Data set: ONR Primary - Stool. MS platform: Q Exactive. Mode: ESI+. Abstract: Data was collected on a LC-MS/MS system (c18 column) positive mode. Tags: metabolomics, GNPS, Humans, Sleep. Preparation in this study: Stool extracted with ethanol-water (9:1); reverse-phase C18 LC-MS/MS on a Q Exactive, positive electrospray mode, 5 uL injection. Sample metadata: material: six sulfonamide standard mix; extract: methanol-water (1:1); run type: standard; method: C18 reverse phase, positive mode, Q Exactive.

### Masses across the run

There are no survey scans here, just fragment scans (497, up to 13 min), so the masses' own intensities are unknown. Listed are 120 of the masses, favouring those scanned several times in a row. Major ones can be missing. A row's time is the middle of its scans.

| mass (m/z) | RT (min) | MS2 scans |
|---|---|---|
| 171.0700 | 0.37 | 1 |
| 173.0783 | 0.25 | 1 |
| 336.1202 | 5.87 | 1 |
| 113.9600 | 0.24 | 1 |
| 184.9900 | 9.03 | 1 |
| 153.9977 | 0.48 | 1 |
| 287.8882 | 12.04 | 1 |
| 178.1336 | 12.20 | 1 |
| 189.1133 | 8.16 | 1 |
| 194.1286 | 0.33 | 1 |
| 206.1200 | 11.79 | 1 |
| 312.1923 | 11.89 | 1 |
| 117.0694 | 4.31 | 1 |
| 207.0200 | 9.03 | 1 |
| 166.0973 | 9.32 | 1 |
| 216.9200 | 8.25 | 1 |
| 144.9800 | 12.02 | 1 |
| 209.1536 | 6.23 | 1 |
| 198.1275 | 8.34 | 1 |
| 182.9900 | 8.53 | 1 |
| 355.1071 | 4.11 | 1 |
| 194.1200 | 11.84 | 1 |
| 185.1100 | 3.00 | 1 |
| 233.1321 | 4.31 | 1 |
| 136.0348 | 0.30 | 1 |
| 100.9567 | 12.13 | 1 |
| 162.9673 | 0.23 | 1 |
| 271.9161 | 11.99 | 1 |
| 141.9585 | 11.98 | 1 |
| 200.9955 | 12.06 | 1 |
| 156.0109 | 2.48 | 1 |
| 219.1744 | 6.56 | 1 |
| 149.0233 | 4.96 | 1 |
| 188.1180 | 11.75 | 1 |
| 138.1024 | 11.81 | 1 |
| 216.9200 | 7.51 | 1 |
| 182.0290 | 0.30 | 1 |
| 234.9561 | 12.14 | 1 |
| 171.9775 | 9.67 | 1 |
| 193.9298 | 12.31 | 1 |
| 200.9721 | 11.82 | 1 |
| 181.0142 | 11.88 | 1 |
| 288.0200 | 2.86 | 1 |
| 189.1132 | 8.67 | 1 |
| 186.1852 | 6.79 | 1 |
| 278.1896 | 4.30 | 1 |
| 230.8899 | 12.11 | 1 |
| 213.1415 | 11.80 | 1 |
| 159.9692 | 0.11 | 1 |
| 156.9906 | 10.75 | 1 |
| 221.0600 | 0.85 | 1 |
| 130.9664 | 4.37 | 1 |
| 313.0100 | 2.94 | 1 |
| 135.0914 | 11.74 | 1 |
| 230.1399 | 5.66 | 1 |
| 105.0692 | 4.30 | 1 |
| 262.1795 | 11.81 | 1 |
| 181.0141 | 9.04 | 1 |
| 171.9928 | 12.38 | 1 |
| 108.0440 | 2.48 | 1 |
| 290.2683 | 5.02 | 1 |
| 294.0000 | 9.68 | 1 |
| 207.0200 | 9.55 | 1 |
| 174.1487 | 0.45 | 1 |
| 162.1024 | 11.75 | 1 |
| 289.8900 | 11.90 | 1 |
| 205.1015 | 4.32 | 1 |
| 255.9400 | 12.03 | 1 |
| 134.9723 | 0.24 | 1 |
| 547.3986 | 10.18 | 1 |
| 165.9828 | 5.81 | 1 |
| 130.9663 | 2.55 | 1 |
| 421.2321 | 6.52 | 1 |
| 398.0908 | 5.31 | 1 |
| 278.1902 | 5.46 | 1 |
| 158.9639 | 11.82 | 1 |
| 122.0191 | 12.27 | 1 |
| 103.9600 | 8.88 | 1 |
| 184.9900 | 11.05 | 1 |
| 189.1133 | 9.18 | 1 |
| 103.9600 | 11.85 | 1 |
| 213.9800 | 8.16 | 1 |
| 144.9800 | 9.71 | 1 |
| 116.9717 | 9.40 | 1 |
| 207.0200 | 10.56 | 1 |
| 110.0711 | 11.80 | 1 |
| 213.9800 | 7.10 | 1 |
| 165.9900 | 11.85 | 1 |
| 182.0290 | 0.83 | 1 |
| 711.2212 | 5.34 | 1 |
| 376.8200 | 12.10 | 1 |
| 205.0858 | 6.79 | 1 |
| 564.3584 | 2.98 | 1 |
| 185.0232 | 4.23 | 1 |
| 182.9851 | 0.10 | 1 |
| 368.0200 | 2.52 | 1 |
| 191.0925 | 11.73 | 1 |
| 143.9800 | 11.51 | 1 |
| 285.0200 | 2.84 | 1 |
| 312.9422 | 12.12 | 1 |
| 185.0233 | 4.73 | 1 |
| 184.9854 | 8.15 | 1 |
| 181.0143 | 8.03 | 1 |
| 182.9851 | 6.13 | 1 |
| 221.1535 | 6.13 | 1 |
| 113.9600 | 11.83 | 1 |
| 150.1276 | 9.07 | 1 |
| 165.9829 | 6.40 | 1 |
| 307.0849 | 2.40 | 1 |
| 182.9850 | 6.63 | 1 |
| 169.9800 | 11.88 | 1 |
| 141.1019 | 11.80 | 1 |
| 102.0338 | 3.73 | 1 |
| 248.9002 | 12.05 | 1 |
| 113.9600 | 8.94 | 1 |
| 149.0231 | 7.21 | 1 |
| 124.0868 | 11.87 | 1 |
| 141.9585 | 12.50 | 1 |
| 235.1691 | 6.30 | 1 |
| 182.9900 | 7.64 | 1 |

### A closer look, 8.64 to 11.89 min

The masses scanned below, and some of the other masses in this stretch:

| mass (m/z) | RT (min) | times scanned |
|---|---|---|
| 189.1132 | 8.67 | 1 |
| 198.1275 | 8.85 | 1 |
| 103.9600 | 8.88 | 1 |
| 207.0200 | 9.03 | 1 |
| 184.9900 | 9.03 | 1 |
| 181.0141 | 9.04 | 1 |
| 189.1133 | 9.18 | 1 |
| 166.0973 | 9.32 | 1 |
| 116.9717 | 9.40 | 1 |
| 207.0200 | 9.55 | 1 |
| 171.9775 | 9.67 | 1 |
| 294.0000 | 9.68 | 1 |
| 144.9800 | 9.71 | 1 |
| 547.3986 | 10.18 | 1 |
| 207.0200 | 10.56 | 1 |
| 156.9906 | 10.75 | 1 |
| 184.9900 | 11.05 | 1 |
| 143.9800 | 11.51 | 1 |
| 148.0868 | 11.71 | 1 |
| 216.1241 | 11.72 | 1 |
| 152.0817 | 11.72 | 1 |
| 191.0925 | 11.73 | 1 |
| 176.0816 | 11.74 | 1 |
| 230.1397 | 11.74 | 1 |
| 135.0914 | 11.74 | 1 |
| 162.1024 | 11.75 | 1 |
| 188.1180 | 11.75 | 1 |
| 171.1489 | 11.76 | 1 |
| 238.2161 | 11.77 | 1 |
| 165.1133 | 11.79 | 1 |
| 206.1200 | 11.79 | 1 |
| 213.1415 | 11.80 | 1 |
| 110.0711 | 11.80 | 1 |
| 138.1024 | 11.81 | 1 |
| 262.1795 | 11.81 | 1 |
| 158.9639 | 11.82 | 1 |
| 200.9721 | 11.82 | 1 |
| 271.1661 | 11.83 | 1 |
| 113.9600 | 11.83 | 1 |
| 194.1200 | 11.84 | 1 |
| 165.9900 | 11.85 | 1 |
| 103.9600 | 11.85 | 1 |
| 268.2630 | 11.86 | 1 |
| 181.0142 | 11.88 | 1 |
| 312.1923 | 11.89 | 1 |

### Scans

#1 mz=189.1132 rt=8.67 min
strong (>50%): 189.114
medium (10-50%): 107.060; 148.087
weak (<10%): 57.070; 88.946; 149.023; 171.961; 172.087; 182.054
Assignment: Composition C10H13N4+; not identified further.
Assigned peaks: 57.070 C4H9+; 107.060 C6H7N2+ loss of C4H6N2; 148.087 C8H10N3+ loss of C2H3N; 172.087 C10H10N3+ loss of NH3; 189.114 precursor

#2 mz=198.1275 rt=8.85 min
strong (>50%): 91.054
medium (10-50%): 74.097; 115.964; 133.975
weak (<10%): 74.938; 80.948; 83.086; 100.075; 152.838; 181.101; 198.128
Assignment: Composition C14H16N+; not identified further. Class: Benzene and substituted derivatives.
Assigned peaks: 91.054 C7H7+; 181.101 C14H13+ loss of NH3; 198.128 precursor

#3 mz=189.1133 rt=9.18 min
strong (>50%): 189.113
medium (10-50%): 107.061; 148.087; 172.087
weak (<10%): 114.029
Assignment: Composition C10H13N4+; not identified further.
Assigned peaks: 107.061 C6H7N2+ loss of C4H6N2; 148.087 C8H10N3+ loss of C2H3N; 172.087 C10H10N3+ loss of NH3; 189.113 precursor

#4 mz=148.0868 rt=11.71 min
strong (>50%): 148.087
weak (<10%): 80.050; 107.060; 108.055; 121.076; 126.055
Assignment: Composition C8H10N3+; not identified further.
Assigned peaks: 80.050 C5H6N+ loss of C3H4N2; 107.060 C6H7N2+ loss of C2H3N; 108.055 C5H6N3+ loss of C3H4; 121.076 C7H9N2+ loss of HCN; 148.087 precursor

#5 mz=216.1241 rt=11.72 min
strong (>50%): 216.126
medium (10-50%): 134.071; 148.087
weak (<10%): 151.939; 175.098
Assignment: Composition C11H14N5+; not identified further.
Assigned peaks: 134.071 C7H8N3+ loss of C4H6N2; 148.087 C8H10N3+ loss of C3H4N2; 175.098 C9H11N4+ loss of C2H3N; 216.126 precursor

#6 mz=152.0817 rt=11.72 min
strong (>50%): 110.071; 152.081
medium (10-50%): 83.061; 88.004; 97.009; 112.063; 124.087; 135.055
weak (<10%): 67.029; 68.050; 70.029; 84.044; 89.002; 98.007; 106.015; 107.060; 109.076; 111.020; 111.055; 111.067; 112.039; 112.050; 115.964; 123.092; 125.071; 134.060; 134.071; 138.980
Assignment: Composition C7H10N3O+; not identified further.
Assigned peaks: 68.050 C4H6N+ loss of C3H4N2O; 83.061 C4H7N2+ loss of C3H3NO; 109.076 C6H9N2+ loss of HNCO; 110.071 C5H8N3+ loss of C2H2O; 111.055 C5H7N2O+ loss of C2H3N; 124.087 C6H10N3+ loss of CO; 125.071 C6H9N2O+ loss of HCN; 135.055 C7H7N2O+ loss of NH3; 152.081 precursor

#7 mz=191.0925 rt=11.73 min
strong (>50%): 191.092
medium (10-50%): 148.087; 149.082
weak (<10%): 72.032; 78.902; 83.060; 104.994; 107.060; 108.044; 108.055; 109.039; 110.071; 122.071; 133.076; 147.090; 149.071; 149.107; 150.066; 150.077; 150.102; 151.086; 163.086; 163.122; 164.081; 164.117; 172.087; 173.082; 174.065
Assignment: Composition C9H11N4O+; not identified further.
Assigned peaks: 83.060 C4H7N2+; 107.060 C6H7N2+ loss of C3H4N2O; 108.044 C6H6NO+ loss of C3H5N3; 108.055 C5H6N3+ loss of C4H5NO; 109.039 C5H5N2O+ loss of C4H6N2; 110.071 C5H8N3+ loss of C4H3NO; 122.071 C6H8N3+ loss of C3H3NO; 133.076 C8H9N2+ loss of CH2N2O; 148.087 C8H10N3+ loss of HNCO; 149.071 C8H9N2O+ loss of CH2N2; 149.082 C7H9N4+ loss of C2H2O; 150.066 C7H8N3O+ loss of C2H3N; 151.086 C8H11N2O+ loss of CN2; 173.082 C9H9N4+ loss of H2O; 191.092 precursor

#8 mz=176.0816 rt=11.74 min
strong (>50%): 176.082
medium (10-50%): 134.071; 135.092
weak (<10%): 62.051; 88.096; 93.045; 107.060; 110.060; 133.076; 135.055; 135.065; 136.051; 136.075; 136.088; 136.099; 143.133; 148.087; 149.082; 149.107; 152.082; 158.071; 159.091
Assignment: Composition C9H10N3O+; not identified further.
Assigned peaks: 93.045 C5H5N2+ loss of C4H5NO; 107.060 C6H7N2+ loss of C3H3NO; 110.060 C6H8NO+ loss of C3H2N2; 133.076 C8H9N2+ loss of HNCO; 134.071 C7H8N3+ loss of C2H2O; 135.055 C7H7N2O+ loss of C2H3N; 136.051 C6H6N3O+ loss of C3H4; 136.075 C8H10NO+ loss of CN2; 148.087 C8H10N3+ loss of CO; 158.071 C9H8N3+ loss of H2O; 176.082 precursor

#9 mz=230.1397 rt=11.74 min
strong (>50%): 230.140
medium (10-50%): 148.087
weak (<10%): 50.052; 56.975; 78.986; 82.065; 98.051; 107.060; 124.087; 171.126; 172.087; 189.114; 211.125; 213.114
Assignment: Composition C12H16N5+; not identified further.
Assigned peaks: 82.065 C5H8N+; 107.060 C6H7N2+; 124.087 C6H10N3+; 148.087 C8H10N3+ loss of C4H6N2; 172.087 C10H10N3+ loss of C2H6N2; 189.114 C10H13N4+ loss of C2H3N; 213.114 C12H13N4+ loss of NH3; 230.140 precursor

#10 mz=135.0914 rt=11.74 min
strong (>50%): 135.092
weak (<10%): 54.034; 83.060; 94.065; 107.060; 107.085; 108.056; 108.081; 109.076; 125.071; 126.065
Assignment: Composition C8H11N2+; not identified further.
Assigned peaks: 54.034 C3H4N+ loss of C5H7N; 83.060 C4H7N2+ loss of C4H4; 94.065 C6H8N+ loss of C2H3N; 107.060 C6H7N2+ loss of C2H4; 108.081 C7H10N+ loss of HCN; 109.076 C6H9N2+ loss of C2H2; 135.092 precursor

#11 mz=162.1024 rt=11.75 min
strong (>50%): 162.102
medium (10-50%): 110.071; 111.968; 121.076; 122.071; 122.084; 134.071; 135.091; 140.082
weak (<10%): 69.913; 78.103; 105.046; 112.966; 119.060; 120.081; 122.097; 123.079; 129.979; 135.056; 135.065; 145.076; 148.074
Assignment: Composition C9H12N3+; not identified further.
Assigned peaks: 105.046 C6H5N2+ loss of C3H7N; 110.071 C5H8N3+ loss of C4H4; 119.060 C7H7N2+ loss of C2H5N; 120.081 C8H10N+ loss of CH2N2; 121.076 C7H9N2+ loss of C2H3N; 122.071 C6H8N3+ loss of C3H4; 122.084 C7H10N2+•; 122.097 C8H12N+ loss of CN2; 123.079 C6H9N3+•; 134.071 C7H8N3+ loss of C2H4; 135.091 C8H11N2+ loss of HCN; 145.076 C9H9N2+ loss of NH3; 162.102 precursor

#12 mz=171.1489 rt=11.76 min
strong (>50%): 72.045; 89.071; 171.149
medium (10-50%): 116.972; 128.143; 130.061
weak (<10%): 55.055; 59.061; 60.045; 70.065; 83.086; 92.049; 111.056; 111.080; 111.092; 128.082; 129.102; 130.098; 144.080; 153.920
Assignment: Likely formula C9H18N2O ([M+H]+, ion C9H19N2O+).
Possible structures for C9H18N2O [M+H]+ (probability): 0.13 3-Cyclohexyl-1,1-dimethylurea, CN(C)C(=O)NC1CCCCC1; 0.87 not listed
Assigned peaks: 55.055 C4H7+; 59.061 C2H7N2+; 60.045 C2H6NO+; 70.065 C4H8N+; 72.045 C3H6NO+ loss of C6H13N; 83.086 C6H11+ loss of C3H8N2O; 89.071 C3H9N2O+ loss of C6H10; 92.049 C6H6N+; 111.080 C7H11O+ loss of C2H8N2; 111.092 C6H11N2+ loss of C3H8O; 128.143 C8H18N+ loss of HNCO; 129.102 C6H13N2O+ loss of C3H6; 171.149 precursor

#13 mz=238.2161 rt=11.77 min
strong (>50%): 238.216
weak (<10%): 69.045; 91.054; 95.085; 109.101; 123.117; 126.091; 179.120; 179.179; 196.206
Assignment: Composition C15H28NO+; not identified further.
Assigned peaks: 91.054 C7H7+; 95.085 C7H11+; 109.101 C8H13+; 123.117 C9H15+; 126.091 C7H12NO+; 179.179 C13H23+ loss of C2H5NO; 196.206 C13H26N+ loss of C2H2O; 238.216 precursor

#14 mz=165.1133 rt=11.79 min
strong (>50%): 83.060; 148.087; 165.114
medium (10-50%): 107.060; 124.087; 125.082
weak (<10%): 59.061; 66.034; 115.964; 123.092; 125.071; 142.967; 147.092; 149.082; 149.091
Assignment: Composition C8H13N4+; not identified further.
Assigned peaks: 59.061 C2H7N2+; 66.034 C4H4N+ loss of C4H9N3; 83.060 C4H7N2+ loss of C4H6N2; 107.060 C6H7N2+ loss of C2H6N2; 123.092 C7H11N2+ loss of CH2N2; 124.087 C6H10N3+ loss of C2H3N; 125.082 C5H9N4+ loss of C3H4; 148.087 C8H10N3+ loss of NH3; 149.082 C7H9N4+ loss of CH4; 165.114 precursor

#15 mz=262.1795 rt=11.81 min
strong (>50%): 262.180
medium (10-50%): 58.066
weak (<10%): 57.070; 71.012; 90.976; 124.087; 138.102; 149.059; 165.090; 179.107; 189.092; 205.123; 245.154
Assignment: Composition C16H24NO2+; not identified further.
Assigned peaks: 57.070 C4H9+; 58.066 C3H8N+; 149.059 C9H9O2+; 165.090 C10H13O2+ loss of C6H11N; 179.107 C11H15O2+ loss of C5H9N; 189.092 C12H13O2+ loss of C4H11N; 205.123 C13H17O2+ loss of C3H7N; 245.154 C16H21O2+ loss of NH3; 262.180 precursor

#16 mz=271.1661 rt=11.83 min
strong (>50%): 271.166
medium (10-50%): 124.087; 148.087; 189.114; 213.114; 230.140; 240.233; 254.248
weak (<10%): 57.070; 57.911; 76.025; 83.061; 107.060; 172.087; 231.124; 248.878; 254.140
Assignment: Composition C14H19N6+; not identified further. Another ion of the same compound would help confirm this.
Assigned peaks: 57.070 C4H9+; 83.061 C4H7N2+; 107.060 C6H7N2+; 124.087 C6H10N3+; 148.087 C8H10N3+; 172.087 C10H10N3+ loss of C4H9N3; 189.114 C10H13N4+ loss of C4H6N2; 213.114 C12H13N4+ loss of C2H6N2; 230.140 C12H16N5+ loss of C2H3N; 254.140 C14H16N5+ loss of NH3; 271.166 precursor

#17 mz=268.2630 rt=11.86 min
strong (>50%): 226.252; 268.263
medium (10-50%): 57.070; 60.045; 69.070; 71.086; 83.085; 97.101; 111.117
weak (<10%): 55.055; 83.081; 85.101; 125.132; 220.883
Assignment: Composition C17H34NO+; not identified further.
Assigned peaks: 55.055 C4H7+; 57.070 C4H9+; 60.045 C2H6NO+; 69.070 C5H9+; 71.086 C5H11+; 83.085 C6H11+; 85.101 C6H13+; 97.101 C7H13+; 111.117 C8H15+; 125.132 C9H17+; 226.252 C15H32N+ loss of C2H2O; 268.263 precursor

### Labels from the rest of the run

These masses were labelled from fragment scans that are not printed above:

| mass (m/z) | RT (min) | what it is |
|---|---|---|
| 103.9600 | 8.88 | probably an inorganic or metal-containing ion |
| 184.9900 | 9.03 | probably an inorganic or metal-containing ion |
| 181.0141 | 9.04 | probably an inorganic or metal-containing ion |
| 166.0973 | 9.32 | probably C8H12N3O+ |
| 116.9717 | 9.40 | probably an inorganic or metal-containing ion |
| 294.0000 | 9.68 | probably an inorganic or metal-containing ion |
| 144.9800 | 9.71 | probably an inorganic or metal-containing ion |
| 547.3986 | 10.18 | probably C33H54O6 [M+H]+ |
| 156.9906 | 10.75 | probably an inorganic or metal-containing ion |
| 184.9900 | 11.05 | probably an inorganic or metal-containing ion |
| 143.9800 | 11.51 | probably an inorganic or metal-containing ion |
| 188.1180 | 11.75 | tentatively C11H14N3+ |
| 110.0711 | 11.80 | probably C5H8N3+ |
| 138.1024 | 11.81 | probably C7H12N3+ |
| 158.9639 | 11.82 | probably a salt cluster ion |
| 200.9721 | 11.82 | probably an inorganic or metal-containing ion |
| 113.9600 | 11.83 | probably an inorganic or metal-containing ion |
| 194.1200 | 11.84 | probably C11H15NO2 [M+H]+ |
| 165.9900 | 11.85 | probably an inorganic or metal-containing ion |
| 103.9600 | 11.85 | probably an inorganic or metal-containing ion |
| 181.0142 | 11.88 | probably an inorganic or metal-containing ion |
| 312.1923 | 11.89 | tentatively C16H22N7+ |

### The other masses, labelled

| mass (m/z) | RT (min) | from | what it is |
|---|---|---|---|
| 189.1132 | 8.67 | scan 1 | C10H13N4+ |
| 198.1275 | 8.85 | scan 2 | C14H16N+ |
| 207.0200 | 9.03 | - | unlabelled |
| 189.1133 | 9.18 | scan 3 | C10H13N4+ |
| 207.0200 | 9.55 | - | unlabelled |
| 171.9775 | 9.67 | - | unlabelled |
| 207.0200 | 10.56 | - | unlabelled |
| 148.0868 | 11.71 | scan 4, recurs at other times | C8H10N3+ (perhaps background, or a peak's tail) |
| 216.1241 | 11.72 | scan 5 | C11H14N5+ |
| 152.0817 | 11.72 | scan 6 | C7H10N3O+ |
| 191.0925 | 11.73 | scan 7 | C9H11N4O+ |
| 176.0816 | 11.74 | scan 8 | C9H10N3O+ |
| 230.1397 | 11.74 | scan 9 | C12H16N5+ |
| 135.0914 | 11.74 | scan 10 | C8H11N2+ |
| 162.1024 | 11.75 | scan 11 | C9H12N3+ |
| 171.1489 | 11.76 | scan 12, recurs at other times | probably C9H18N2O [M+H]+ (perhaps background, or a peak's tail) |
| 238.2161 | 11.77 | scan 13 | C15H28NO+ |
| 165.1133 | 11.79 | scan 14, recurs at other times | C8H13N4+ (perhaps background, or a peak's tail) |
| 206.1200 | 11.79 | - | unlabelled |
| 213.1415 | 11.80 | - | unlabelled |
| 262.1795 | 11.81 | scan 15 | C16H24NO2+ |
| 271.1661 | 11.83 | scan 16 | probably C14H19N6+ |
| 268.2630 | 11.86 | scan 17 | C17H34NO+ |